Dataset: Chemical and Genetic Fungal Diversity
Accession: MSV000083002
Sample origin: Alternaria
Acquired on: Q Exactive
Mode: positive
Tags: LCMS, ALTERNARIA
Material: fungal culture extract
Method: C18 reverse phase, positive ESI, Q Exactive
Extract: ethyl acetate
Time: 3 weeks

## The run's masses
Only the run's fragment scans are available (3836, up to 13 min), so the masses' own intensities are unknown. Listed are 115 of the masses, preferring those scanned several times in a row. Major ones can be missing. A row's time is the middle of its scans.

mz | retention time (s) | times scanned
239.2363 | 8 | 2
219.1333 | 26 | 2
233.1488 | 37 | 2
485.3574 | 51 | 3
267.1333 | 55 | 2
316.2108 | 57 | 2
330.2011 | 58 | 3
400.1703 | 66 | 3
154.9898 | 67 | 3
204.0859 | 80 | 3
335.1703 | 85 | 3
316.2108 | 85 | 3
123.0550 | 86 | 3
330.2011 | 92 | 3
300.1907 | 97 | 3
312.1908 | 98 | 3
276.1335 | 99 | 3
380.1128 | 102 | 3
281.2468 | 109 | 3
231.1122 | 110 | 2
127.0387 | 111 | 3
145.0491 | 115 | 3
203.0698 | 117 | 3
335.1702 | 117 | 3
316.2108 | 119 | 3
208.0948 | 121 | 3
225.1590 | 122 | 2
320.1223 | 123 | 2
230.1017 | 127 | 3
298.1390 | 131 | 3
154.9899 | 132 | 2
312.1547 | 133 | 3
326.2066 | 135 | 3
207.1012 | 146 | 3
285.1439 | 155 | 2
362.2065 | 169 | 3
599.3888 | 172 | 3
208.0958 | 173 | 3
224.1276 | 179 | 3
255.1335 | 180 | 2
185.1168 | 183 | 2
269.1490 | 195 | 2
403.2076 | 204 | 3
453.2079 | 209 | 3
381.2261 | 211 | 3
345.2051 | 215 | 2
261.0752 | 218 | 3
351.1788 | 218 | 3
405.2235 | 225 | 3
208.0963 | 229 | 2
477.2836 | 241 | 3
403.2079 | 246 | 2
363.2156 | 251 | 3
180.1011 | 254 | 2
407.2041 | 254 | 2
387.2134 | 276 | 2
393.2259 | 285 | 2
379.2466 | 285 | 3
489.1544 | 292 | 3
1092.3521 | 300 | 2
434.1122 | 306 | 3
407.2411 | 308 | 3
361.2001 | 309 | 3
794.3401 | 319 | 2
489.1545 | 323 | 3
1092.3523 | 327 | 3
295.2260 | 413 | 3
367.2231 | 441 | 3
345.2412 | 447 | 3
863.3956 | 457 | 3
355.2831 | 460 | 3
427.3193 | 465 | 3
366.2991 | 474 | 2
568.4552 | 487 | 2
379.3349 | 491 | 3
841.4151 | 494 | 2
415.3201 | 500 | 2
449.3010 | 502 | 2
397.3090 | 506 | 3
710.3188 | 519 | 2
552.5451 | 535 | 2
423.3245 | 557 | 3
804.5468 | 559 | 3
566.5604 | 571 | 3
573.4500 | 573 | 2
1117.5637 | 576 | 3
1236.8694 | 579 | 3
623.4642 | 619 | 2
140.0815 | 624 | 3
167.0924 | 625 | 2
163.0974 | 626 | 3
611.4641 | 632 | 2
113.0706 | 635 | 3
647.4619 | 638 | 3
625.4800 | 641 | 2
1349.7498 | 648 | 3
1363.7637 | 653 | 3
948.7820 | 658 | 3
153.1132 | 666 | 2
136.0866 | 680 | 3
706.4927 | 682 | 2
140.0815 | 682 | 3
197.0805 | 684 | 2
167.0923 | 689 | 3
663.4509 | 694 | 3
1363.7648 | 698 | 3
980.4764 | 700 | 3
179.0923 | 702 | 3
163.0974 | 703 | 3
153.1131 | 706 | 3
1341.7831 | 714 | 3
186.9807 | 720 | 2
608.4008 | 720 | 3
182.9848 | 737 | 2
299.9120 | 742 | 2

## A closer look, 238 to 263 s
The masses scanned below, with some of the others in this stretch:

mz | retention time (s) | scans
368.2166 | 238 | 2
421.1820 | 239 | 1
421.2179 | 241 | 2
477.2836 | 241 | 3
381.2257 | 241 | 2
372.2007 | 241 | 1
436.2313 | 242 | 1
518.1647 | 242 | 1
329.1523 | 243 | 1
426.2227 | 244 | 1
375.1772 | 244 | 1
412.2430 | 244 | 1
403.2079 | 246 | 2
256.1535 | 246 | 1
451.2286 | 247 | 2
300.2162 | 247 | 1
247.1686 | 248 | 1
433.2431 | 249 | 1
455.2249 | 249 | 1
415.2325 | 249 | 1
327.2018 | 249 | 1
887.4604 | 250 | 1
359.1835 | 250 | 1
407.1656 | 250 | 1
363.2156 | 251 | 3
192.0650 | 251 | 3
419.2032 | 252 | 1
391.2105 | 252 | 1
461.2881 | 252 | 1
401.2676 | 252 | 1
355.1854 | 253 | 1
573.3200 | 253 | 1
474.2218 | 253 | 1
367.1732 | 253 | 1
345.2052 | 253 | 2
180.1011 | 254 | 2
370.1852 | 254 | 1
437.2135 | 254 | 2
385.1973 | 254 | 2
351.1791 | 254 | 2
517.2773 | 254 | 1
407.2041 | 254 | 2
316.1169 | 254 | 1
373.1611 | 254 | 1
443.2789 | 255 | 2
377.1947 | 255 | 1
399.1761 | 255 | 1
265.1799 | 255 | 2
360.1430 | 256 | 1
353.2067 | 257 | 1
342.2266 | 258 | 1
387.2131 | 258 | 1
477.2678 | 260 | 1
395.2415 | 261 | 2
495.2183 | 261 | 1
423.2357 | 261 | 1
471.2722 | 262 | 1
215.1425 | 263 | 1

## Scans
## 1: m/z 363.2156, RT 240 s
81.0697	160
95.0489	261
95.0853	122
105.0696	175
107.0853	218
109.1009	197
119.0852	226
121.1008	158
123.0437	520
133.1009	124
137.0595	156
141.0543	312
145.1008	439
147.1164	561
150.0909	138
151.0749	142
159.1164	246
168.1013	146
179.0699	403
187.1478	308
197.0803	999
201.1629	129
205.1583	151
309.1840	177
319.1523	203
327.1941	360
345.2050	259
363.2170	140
The ion is C21H31O5+. Confidence 1.00.
Peak assignments: 363.2170 = C21H31O5+ precursor; 345.2050 = C21H29O4+; 327.1941 = C21H27O3+; 319.1523 = C18H23O5+; 309.1840 = C21H25O2+; 205.1583 = C14H21O+; 201.1629 = C15H21+; 197.0803 = C10H13O4+; 187.1478 = C14H19+; 179.0699 = C10H11O3+; 159.1164 = C12H15+; 151.0749 = C9H11O2+; 147.1164 = C11H15+; 145.1008 = C11H13+; 141.0543 = C7H9O3+; 137.0595 = C8H9O2+; 133.1009 = C10H13+; 123.0437 = C7H7O2+; 121.1008 = C9H13+; 119.0852 = C9H11+; 109.1009 = C8H13+; 107.0853 = C8H11+; 105.0696 = C8H9+; 95.0853 = C7H11+; 95.0489 = C6H7O+; 81.0697 = C6H9+

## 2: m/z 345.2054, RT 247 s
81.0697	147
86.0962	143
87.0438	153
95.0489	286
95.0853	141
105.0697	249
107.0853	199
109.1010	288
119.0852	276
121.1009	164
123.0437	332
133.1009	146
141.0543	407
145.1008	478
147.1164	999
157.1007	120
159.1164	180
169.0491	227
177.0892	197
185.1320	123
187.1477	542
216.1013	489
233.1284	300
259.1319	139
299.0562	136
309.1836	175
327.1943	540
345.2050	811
Level 4: C21H29O4+.
Peak assignments: 345.2050 = C21H29O4+ precursor; 327.1943 = C21H27O3+; 309.1836 = C21H25O2+; 259.1319 = C16H19O3+; 187.1477 = C14H19+; 185.1320 = C14H17+; 169.0491 = C8H9O4+; 159.1164 = C12H15+; 157.1007 = C12H13+; 147.1164 = C11H15+; 145.1008 = C11H13+; 141.0543 = C7H9O3+; 133.1009 = C10H13+; 123.0437 = C7H7O2+; 121.1009 = C9H13+; 119.0852 = C9H11+; 109.1010 = C8H13+; 107.0853 = C8H11+; 105.0697 = C8H9+; 95.0853 = C7H11+; 95.0489 = C6H7O+; 87.0438 = C4H7O2+; 81.0697 = C6H9+

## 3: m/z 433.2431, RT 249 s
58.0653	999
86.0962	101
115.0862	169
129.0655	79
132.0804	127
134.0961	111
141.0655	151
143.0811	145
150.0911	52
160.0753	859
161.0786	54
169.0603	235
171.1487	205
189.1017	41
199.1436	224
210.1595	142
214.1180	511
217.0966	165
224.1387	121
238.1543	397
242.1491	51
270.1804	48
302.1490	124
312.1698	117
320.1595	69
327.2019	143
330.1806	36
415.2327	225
Tentatively CC(C)CC1NC(=O)C(C)N(C)C(=O)CNC(=O)C(C(O)c2ccccc2)N(C)C1=O or a related isomer (C22H32N4O5, [M+H]+). Confidence 0.66. Class: Carboxylic acids and derivatives.
Peak assignments: 415.2327 = C22H31N4O4+; 327.2019 = C15H27N4O4+; 320.1595 = C16H22N3O4+; 312.1698 = C18H22N3O2+; 302.1490 = C16H20N3O3+; 270.1804 = C13H24N3O3+; 242.1491 = C11H20N3O3+; 238.1543 = C12H20N3O2+; 224.1387 = C11H18N3O2+; 217.0966 = C12H13N2O2+; 214.1180 = C9H16N3O3+; 210.1595 = C11H20N3O+; 199.1436 = C10H19N2O2+; 189.1017 = C11H13N2O+; 171.1487 = C9H19N2O+; 169.0603 = C7H9N2O3+; 160.0753 = C10H10NO+; 150.0911 = C9H12NO+; 143.0811 = C6H11N2O2+; 141.0655 = C6H9N2O2+; 134.0961 = C9H12N+; 132.0804 = C9H10N+; 129.0655 = C5H9N2O2+; 115.0862 = C5H11N2O+; 86.0962 = C5H12N+; 58.0653 = C3H8N+

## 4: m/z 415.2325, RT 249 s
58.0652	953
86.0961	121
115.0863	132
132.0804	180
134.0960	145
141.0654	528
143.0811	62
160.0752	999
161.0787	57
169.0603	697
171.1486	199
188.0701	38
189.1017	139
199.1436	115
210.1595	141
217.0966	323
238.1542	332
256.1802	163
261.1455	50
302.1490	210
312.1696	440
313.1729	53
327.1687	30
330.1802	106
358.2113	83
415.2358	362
Tentatively Tentoxin, CC(C)CC1NC(=O)C(C)N(C)C(=O)CNC(=O)C(=Cc2ccccc2)N(C)C1=O or a related isomer (C22H30N4O4, [M+H]+). Confidence 0.67. Class: Carboxylic acids and derivatives.
Peak assignments: 415.2358 = C22H31N4O4+ precursor; 358.2113 = C20H28N3O3+; 330.1802 = C18H24N3O3+; 312.1696 = C18H22N3O2+; 302.1490 = C16H20N3O3+; 256.1802 = C16H22N3+; 238.1542 = C12H20N3O2+; 217.0966 = C12H13N2O2+; 210.1595 = C11H20N3O+; 199.1436 = C10H19N2O2+; 189.1017 = C11H13N2O+; 171.1486 = C9H19N2O+; 169.0603 = C7H9N2O3+; 160.0752 = C10H10NO+; 143.0811 = C6H11N2O2+; 141.0654 = C6H9N2O2+; 134.0960 = C9H12N+; 132.0804 = C9H10N+; 115.0863 = C5H11N2O+; 86.0961 = C5H12N+; 58.0652 = C3H8N+

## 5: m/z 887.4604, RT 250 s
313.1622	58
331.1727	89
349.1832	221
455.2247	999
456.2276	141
Comes out with scan 3, and the two masses fit one molecule, C22H32N4O5, as [M+H]+ there and [2M+Na]+ here. Tentatively CC(C)CC1NC(=O)C(C)N(C)C(=O)CNC(=O)C(C(O)c2ccccc2)N(C)C1=O or a related isomer (C22H32N4O5, [2M+Na]+). Confidence 0.59. Class: Carboxylic acids and derivatives. This ion alone may not settle the call.

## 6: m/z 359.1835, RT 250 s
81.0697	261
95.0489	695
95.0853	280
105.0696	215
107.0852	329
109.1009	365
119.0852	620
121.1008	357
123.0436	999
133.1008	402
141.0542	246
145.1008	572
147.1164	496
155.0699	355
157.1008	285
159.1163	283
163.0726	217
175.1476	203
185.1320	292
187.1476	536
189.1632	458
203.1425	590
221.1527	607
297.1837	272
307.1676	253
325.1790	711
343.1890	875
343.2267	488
Best ion formula, uncertain: C21H27O5+. This scan alone may not settle the call. Confidence 0.80.
Peak assignments: 297.1837 = C20H25O2+; 221.1527 = C14H21O2+; 203.1425 = C14H19O+; 189.1632 = C14H21+; 187.1476 = C14H19+; 185.1320 = C14H17+; 175.1476 = C13H19+; 159.1163 = C12H15+; 157.1008 = C12H13+; 155.0699 = C8H11O3+; 147.1164 = C11H15+; 145.1008 = C11H13+; 141.0542 = C7H9O3+; 133.1008 = C10H13+; 123.0436 = C7H7O2+; 121.1008 = C9H13+; 119.0852 = C9H11+; 109.1009 = C8H13+; 107.0852 = C8H11+; 105.0696 = C8H9+; 95.0853 = C7H11+; 95.0489 = C6H7O+; 81.0697 = C6H9+

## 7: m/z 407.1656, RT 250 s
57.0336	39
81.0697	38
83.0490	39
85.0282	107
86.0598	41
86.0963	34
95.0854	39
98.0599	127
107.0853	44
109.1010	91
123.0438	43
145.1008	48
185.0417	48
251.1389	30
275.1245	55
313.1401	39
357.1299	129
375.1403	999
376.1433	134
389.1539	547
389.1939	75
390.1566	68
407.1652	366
Ion C19H28NaO8+, likely [M+Na]+ of C19H28O8; structure open. Confidence 0.90.
Peak assignments: 407.1652 = C19H28NaO8+ precursor; 375.1403 = C18H24NaO7+; 275.1245 = C14H20NaO4+; 185.0417 = C6H10NaO5+; 145.1008 = C11H13+; 123.0438 = C7H7O2+; 109.1010 = C8H13+; 107.0853 = C8H11+; 85.0282 = C4H5O2+

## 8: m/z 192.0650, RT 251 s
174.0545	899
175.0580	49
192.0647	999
The ion is C10H10NO3+. Confidence 1.00.
Peak assignments: 192.0647 = C10H10NO3+ precursor; 174.0545 = C10H8NO2+

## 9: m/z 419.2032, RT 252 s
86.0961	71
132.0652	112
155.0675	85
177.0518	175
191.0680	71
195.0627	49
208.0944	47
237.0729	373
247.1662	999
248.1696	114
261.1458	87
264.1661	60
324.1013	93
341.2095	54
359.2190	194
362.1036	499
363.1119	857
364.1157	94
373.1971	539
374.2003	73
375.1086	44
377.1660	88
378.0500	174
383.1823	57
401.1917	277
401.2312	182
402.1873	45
Ion C21H32NaO7+, likely [M+Na]+ of C21H32O7; structure open. This scan alone may not settle the call. Confidence 0.89.
Peak assignments: 401.1917 = C21H30NaO6+; 373.1971 = C20H30NaO5+; 261.1458 = C14H22NaO3+; 247.1662 = C14H24NaO2+; 237.0729 = C10H14NaO5+; 195.0627 = C8H12NaO4+; 191.0680 = C9H12NaO3+; 177.0518 = C8H10NaO3+; 155.0675 = C6H12NaO3+

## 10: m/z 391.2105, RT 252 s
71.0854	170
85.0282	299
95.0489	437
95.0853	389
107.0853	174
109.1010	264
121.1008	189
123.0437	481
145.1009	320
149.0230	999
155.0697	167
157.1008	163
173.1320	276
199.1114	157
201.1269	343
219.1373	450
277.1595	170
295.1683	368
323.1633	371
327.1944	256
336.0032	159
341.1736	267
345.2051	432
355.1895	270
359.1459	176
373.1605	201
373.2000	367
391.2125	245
The ion is C22H31O6+. Confidence 1.00.
Peak assignments: 391.2125 = C22H31O6+ precursor; 373.2000 = C22H29O5+; 355.1895 = C22H27O4+; 345.2051 = C21H29O4+; 341.1736 = C21H25O4+; 327.1944 = C21H27O3+; 323.1633 = C21H23O3+; 295.1683 = C20H23O2+; 219.1373 = C14H19O2+; 201.1269 = C14H17O+; 199.1114 = C14H15O+; 173.1320 = C13H17+; 157.1008 = C12H13+; 155.0697 = C8H11O3+; 149.0230 = C8H5O3+; 145.1009 = C11H13+; 123.0437 = C7H7O2+; 121.1008 = C9H13+; 109.1010 = C8H13+; 107.0853 = C8H11+; 95.0853 = C7H11+; 95.0489 = C6H7O+; 85.0282 = C4H5O2+; 71.0854 = C5H11+

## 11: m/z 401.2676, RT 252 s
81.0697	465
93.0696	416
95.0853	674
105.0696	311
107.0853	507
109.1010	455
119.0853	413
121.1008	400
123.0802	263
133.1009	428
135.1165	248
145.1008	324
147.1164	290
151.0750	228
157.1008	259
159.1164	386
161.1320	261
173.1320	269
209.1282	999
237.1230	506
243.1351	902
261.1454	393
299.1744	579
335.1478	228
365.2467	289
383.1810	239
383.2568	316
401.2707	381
The ion is C25H37O4+. Confidence 1.00.
Peak assignments: 401.2707 = C25H37O4+ precursor; 383.2568 = C25H35O3+; 365.2467 = C25H33O2+; 173.1320 = C13H17+; 161.1320 = C12H17+; 159.1164 = C12H15+; 157.1008 = C12H13+; 151.0750 = C9H11O2+; 147.1164 = C11H15+; 145.1008 = C11H13+; 135.1165 = C10H15+; 133.1009 = C10H13+; 123.0802 = C8H11O+; 121.1008 = C9H13+; 119.0853 = C9H11+; 109.1010 = C8H13+; 107.0853 = C8H11+; 105.0696 = C8H9+; 95.0853 = C7H11+; 93.0696 = C7H9+; 81.0697 = C6H9+

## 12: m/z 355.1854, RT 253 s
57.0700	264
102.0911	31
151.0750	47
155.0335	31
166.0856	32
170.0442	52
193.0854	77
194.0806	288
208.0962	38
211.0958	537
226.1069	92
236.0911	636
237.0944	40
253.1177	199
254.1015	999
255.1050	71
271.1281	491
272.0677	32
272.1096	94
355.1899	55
Best ion formula, uncertain: C17H27N2O6+. Confidence 0.56.
Peak assignments: 271.1281 = C12H19N2O5+; 254.1015 = C12H16NO5+; 253.1177 = C12H17N2O4+; 236.0911 = C12H14NO4+; 226.1069 = C11H16NO4+; 211.0958 = C11H15O4+; 194.0806 = C10H12NO3+; 193.0854 = C11H13O3+; 170.0442 = C7H8NO4+; 151.0750 = C9H11O2+; 57.0700 = C4H9+

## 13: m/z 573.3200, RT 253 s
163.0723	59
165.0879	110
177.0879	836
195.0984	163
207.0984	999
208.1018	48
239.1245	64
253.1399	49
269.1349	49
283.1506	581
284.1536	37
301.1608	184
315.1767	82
Unassigned.

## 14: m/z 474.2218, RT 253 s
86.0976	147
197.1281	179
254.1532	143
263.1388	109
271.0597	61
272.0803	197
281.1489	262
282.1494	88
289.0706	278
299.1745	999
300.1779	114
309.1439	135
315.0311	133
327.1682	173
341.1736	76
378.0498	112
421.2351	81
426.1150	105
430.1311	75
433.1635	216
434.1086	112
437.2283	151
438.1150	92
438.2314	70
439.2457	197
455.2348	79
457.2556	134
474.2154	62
Unknown.

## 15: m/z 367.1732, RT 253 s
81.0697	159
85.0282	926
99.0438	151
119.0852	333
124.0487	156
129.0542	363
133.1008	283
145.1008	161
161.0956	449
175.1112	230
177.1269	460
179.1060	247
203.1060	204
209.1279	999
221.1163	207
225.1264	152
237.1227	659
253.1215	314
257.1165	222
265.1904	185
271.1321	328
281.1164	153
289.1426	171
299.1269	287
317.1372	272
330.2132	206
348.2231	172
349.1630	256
Ion C19H27O7+, likely [M+H]+ of C19H26O7; structure open. Confidence 0.83.
Peak assignments: 349.1630 = C19H25O6+; 317.1372 = C18H21O5+; 299.1269 = C18H19O4+; 289.1426 = C17H21O4+; 281.1164 = C18H17O3+; 271.1321 = C17H19O3+; 257.1165 = C16H17O3+; 253.1215 = C17H17O2+; 225.1264 = C16H17O+; 221.1163 = C13H17O3+; 203.1060 = C13H15O2+; 179.1060 = C11H15O2+; 177.1269 = C12H17O+; 175.1112 = C12H15O+; 161.0956 = C11H13O+; 145.1008 = C11H13+; 133.1008 = C10H13+; 129.0542 = C6H9O3+; 119.0852 = C9H11+; 99.0438 = C5H7O2+; 85.0282 = C4H5O2+; 81.0697 = C6H9+

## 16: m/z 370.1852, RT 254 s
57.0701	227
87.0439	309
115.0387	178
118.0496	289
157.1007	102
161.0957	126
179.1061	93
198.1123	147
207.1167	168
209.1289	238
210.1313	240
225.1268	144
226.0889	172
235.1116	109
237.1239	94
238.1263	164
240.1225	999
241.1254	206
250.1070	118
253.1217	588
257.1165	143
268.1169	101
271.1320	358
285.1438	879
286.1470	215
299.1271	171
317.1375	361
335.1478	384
Best ion formula, uncertain: C18H28NO7+. Confidence 0.90.
Peak assignments: 335.1478 = C18H23O6+; 317.1375 = C18H21O5+; 299.1271 = C18H19O4+; 271.1320 = C17H19O3+; 268.1169 = C13H18NO5+; 257.1165 = C16H17O3+; 253.1217 = C17H17O2+; 250.1070 = C13H16NO4+; 240.1225 = C12H18NO4+; 235.1116 = C17H15O+; 225.1268 = C16H17O+; 207.1167 = C16H15+; 198.1123 = C10H16NO3+; 179.1061 = C11H15O2+; 161.0957 = C11H13O+; 157.1007 = C12H13+; 118.0496 = C4H8NO3+; 115.0387 = C5H7O3+; 87.0439 = C4H7O2+; 57.0701 = C4H9+

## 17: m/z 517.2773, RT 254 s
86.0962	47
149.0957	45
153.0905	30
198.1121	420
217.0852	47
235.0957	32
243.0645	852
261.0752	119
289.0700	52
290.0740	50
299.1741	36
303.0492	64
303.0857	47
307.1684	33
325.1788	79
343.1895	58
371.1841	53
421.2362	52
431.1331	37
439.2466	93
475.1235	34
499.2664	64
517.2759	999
Best ion formula, uncertain: C29H41O8+. This scan alone may not settle the call. Confidence 0.88.
Peak assignments: 517.2759 = C29H41O8+ precursor; 499.2664 = C29H39O7+; 439.2466 = C27H35O5+; 421.2362 = C27H33O4+; 371.1841 = C22H27O5+; 343.1895 = C21H27O4+; 325.1788 = C21H25O3+; 303.0857 = C16H15O6+; 303.0492 = C15H11O7+; 289.0700 = C15H13O6+; 261.0752 = C14H13O5+; 243.0645 = C14H11O4+; 217.0852 = C13H13O3+; 149.0957 = C10H13O+

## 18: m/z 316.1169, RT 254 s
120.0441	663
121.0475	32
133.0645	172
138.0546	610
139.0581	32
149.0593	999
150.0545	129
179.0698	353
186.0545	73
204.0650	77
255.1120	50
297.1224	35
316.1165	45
Ion C17H18NO5+, likely [M+H]+ of C17H17NO5; structure open. Confidence 0.73.
Peak assignments: 316.1165 = C17H18NO5+ precursor; 204.0650 = C11H10NO3+; 186.0545 = C11H8NO2+; 179.0698 = C10H11O3+; 150.0545 = C8H8NO2+; 149.0593 = C9H9O2+; 138.0546 = C7H8NO2+; 133.0645 = C9H9O+; 120.0441 = C7H6NO+

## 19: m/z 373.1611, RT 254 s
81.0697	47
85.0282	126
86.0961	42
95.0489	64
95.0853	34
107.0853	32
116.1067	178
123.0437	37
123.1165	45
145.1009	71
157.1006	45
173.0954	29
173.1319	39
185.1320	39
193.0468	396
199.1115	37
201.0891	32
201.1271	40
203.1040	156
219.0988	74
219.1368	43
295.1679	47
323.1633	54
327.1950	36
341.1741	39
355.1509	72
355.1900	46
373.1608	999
Precursor loses H2O to 355.1509. Small ions: 173.1319 C13H17+, 157.1006 C12H13+, 145.1009 C11H13+, 123.1165 C9H15+, 123.0437 C7H7O2+, 116.1067 C6H14NO+, 107.0853 C8H11+, 95.0853 C7H11+, 95.0489 C6H7O+, 86.0961 C5H12N+, 85.0282 C4H5O2+, 81.0697 C6H9+.

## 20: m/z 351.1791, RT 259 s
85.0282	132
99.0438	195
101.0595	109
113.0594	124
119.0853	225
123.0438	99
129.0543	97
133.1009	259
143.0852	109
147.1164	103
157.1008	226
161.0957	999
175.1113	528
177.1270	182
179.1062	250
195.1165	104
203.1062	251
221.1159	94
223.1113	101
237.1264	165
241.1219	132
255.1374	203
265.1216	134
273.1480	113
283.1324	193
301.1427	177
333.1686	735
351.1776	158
The ion is C19H27O6+. Confidence 0.99.
Peak assignments: 351.1776 = C19H27O6+ precursor; 333.1686 = C19H25O5+; 301.1427 = C18H21O4+; 283.1324 = C18H19O3+; 273.1480 = C17H21O3+; 265.1216 = C18H17O2+; 255.1374 = C17H19O2+; 241.1219 = C16H17O2+; 237.1264 = C17H17O+; 223.1113 = C16H15O+; 221.1159 = C13H17O3+; 203.1062 = C13H15O2+; 179.1062 = C11H15O2+; 177.1270 = C12H17O+; 175.1113 = C12H15O+; 161.0957 = C11H13O+; 157.1008 = C12H13+; 147.1164 = C11H15+; 143.0852 = C11H11+; 133.1009 = C10H13+; 129.0543 = C6H9O3+; 123.0438 = C7H7O2+; 119.0853 = C9H11+; 113.0594 = C6H9O2+; 101.0595 = C5H9O2+; 99.0438 = C5H7O2+; 85.0282 = C4H5O2+

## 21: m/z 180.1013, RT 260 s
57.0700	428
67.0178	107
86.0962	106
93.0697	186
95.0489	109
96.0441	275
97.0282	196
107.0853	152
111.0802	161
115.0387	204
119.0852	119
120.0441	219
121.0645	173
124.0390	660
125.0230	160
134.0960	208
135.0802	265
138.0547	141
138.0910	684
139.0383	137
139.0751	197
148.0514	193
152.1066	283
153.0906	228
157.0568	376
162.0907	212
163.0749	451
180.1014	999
Best ion formula, uncertain: C10H14NO2+. Confidence 0.87.
Peak assignments: 180.1014 = C10H14NO2+ precursor; 163.0749 = C10H11O2+; 162.0907 = C10H12NO+; 153.0906 = C9H13O2+; 152.1066 = C9H14NO+; 148.0514 = C9H8O2+•; 139.0751 = C8H11O2+; 138.0910 = C8H12NO+; 138.0547 = C7H8NO2+; 135.0802 = C9H11O+; 134.0960 = C9H12N+; 124.0390 = C6H6NO2+; 121.0645 = C8H9O+; 120.0441 = C7H6NO+; 119.0852 = C9H11+; 111.0802 = C7H11O+; 107.0853 = C8H11+; 97.0282 = C5H5O2+; 96.0441 = C5H6NO+; 95.0489 = C6H7O+; 93.0697 = C7H9+; 67.0178 = C4H3O+; 57.0700 = C4H9+

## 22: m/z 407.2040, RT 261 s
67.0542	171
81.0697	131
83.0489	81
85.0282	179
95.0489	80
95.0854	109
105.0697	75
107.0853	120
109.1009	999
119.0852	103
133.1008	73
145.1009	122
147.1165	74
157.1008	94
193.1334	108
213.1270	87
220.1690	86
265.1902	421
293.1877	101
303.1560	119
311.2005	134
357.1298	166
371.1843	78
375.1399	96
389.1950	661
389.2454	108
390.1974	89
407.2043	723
Best ion formula, uncertain: C20H32NaO7+. This scan alone may not settle the call. Confidence 0.74.
Peak assignments: 407.2043 = C20H32NaO7+ precursor; 303.1560 = C16H24NaO4+; 213.1270 = C15H17O+; 157.1008 = C12H13+; 147.1165 = C11H15+; 145.1009 = C11H13+; 133.1008 = C10H13+; 119.0852 = C9H11+; 109.1009 = C8H13+; 107.0853 = C8H11+; 105.0697 = C8H9+; 95.0854 = C7H11+; 95.0489 = C6H7O+; 85.0282 = C4H5O2+; 83.0489 = C5H7O+; 81.0697 = C6H9+; 67.0542 = C5H7+

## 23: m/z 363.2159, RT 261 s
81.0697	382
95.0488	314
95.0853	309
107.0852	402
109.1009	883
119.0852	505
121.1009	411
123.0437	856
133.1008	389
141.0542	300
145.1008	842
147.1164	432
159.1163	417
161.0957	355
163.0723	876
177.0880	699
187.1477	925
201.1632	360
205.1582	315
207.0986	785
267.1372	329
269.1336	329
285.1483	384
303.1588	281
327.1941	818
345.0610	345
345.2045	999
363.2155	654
The ion is C21H31O5+. Confidence 1.00.
Peak assignments: 363.2155 = C21H31O5+ precursor; 345.2045 = C21H29O4+; 327.1941 = C21H27O3+; 303.1588 = C18H23O4+; 285.1483 = C18H21O3+; 267.1372 = C18H19O2+; 205.1582 = C14H21O+; 201.1632 = C15H21+; 187.1477 = C14H19+; 161.0957 = C11H13O+; 159.1163 = C12H15+; 147.1164 = C11H15+; 145.1008 = C11H13+; 141.0542 = C7H9O3+; 133.1008 = C10H13+; 123.0437 = C7H7O2+; 121.1009 = C9H13+; 119.0852 = C9H11+; 109.1009 = C8H13+; 107.0852 = C8H11+; 95.0853 = C7H11+; 95.0488 = C6H7O+; 81.0697 = C6H9+

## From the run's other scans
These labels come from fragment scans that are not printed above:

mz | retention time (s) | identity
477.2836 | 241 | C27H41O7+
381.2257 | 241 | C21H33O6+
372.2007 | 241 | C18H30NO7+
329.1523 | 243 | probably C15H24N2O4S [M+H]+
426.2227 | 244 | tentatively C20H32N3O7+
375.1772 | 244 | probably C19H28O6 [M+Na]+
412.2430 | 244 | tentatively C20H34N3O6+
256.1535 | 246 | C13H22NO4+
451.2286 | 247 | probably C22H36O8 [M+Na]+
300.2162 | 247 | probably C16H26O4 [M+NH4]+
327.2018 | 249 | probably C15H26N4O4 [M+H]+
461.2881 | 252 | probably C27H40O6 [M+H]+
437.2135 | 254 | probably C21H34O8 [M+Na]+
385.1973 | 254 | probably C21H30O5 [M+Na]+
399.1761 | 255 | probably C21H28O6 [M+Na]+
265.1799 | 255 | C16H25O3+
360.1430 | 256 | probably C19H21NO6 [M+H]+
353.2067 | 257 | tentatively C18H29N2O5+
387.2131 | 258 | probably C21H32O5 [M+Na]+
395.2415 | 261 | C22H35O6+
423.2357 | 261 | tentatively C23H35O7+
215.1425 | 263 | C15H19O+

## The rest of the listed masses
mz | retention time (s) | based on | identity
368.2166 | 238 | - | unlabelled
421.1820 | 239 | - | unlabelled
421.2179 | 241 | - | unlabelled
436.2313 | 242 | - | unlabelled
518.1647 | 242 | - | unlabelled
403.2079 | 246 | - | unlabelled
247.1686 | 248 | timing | probably [M+H-2H2O]+ of the molecule that gives 300.2162 (C16H26O4)
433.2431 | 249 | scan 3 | tentatively CC(C)CC1NC(=O)C(C)N(C)C(=O)CNC(=O)C(C(O)c2ccccc2)N(C)C1=O or an isomer, C22H32N4O5 [M+H]+
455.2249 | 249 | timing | probably [M+Na]+ of the molecule that gives 433.2431 (C22H32N4O5)
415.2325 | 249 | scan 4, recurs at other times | tentatively Tentoxin or an isomer, C22H30N4O4 [M+H]+ (perhaps background, or a peak's tail)
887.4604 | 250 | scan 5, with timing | probably [2M+Na]+ of the molecule that gives 433.2431 (C22H32N4O5)
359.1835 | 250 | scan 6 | tentatively C21H27O5+
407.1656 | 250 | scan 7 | probably C19H28O8 [M+Na]+
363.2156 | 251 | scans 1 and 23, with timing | probably [M+H]+ of the molecule that gives 385.1973 (C21H30O5)
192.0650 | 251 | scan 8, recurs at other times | C10H10NO3+ (perhaps background, or a peak's tail)
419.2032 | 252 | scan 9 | probably C21H32O7 [M+Na]+
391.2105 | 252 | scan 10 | C22H31O6+
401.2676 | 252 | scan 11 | C25H37O4+
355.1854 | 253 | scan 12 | tentatively C17H27N2O6+
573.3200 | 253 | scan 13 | unlabelled
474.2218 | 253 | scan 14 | unlabelled
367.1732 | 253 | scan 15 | probably C19H26O7 [M+H]+
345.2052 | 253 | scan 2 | C21H29O4+
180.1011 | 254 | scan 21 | tentatively C10H14NO2+
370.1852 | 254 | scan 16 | tentatively C18H28NO7+
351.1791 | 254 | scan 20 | C19H27O6+
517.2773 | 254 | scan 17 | tentatively C29H41O8+
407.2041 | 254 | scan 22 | tentatively C20H32NaO7+
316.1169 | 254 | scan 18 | probably C17H17NO5 [M+H]+
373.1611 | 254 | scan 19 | unlabelled
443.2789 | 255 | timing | probably [M+H-H2O]+ of the molecule that gives 461.2881 (C27H40O6)
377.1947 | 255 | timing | probably [M+H]+ of the molecule that gives 399.1761 (C21H28O6)
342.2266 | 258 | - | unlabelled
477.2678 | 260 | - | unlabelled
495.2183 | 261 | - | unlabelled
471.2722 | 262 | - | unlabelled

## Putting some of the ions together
- At 247 s, 2 masses probably come from one molecule, C16H26O4: 300.2162 [M+NH4]+ and 247.1686 [M+H-2H2O]+.
- At 249 s, 3 masses probably come from one molecule, tentatively CC(C)CC1NC(=O)C(C)N(C)C(=O)CNC(=O)C(C(O)c2ccccc2)N(C)C1=O or an isomer (C22H32N4O5): 433.2431 [M+H]+, 455.2249 [M+Na]+ and 887.4604 [2M+Na]+.
- At 252 s, 2 masses probably come from one molecule, C27H40O6: 461.2881 [M+H]+ and 443.2789 [M+H-H2O]+.
- At 254 s, 2 masses probably come from one molecule, C21H30O5: 385.1973 [M+Na]+ and 363.2156 [M+H]+.
- At 255 s, 2 masses probably come from one molecule, C21H28O6: 399.1761 [M+Na]+ and 377.1947 [M+H]+.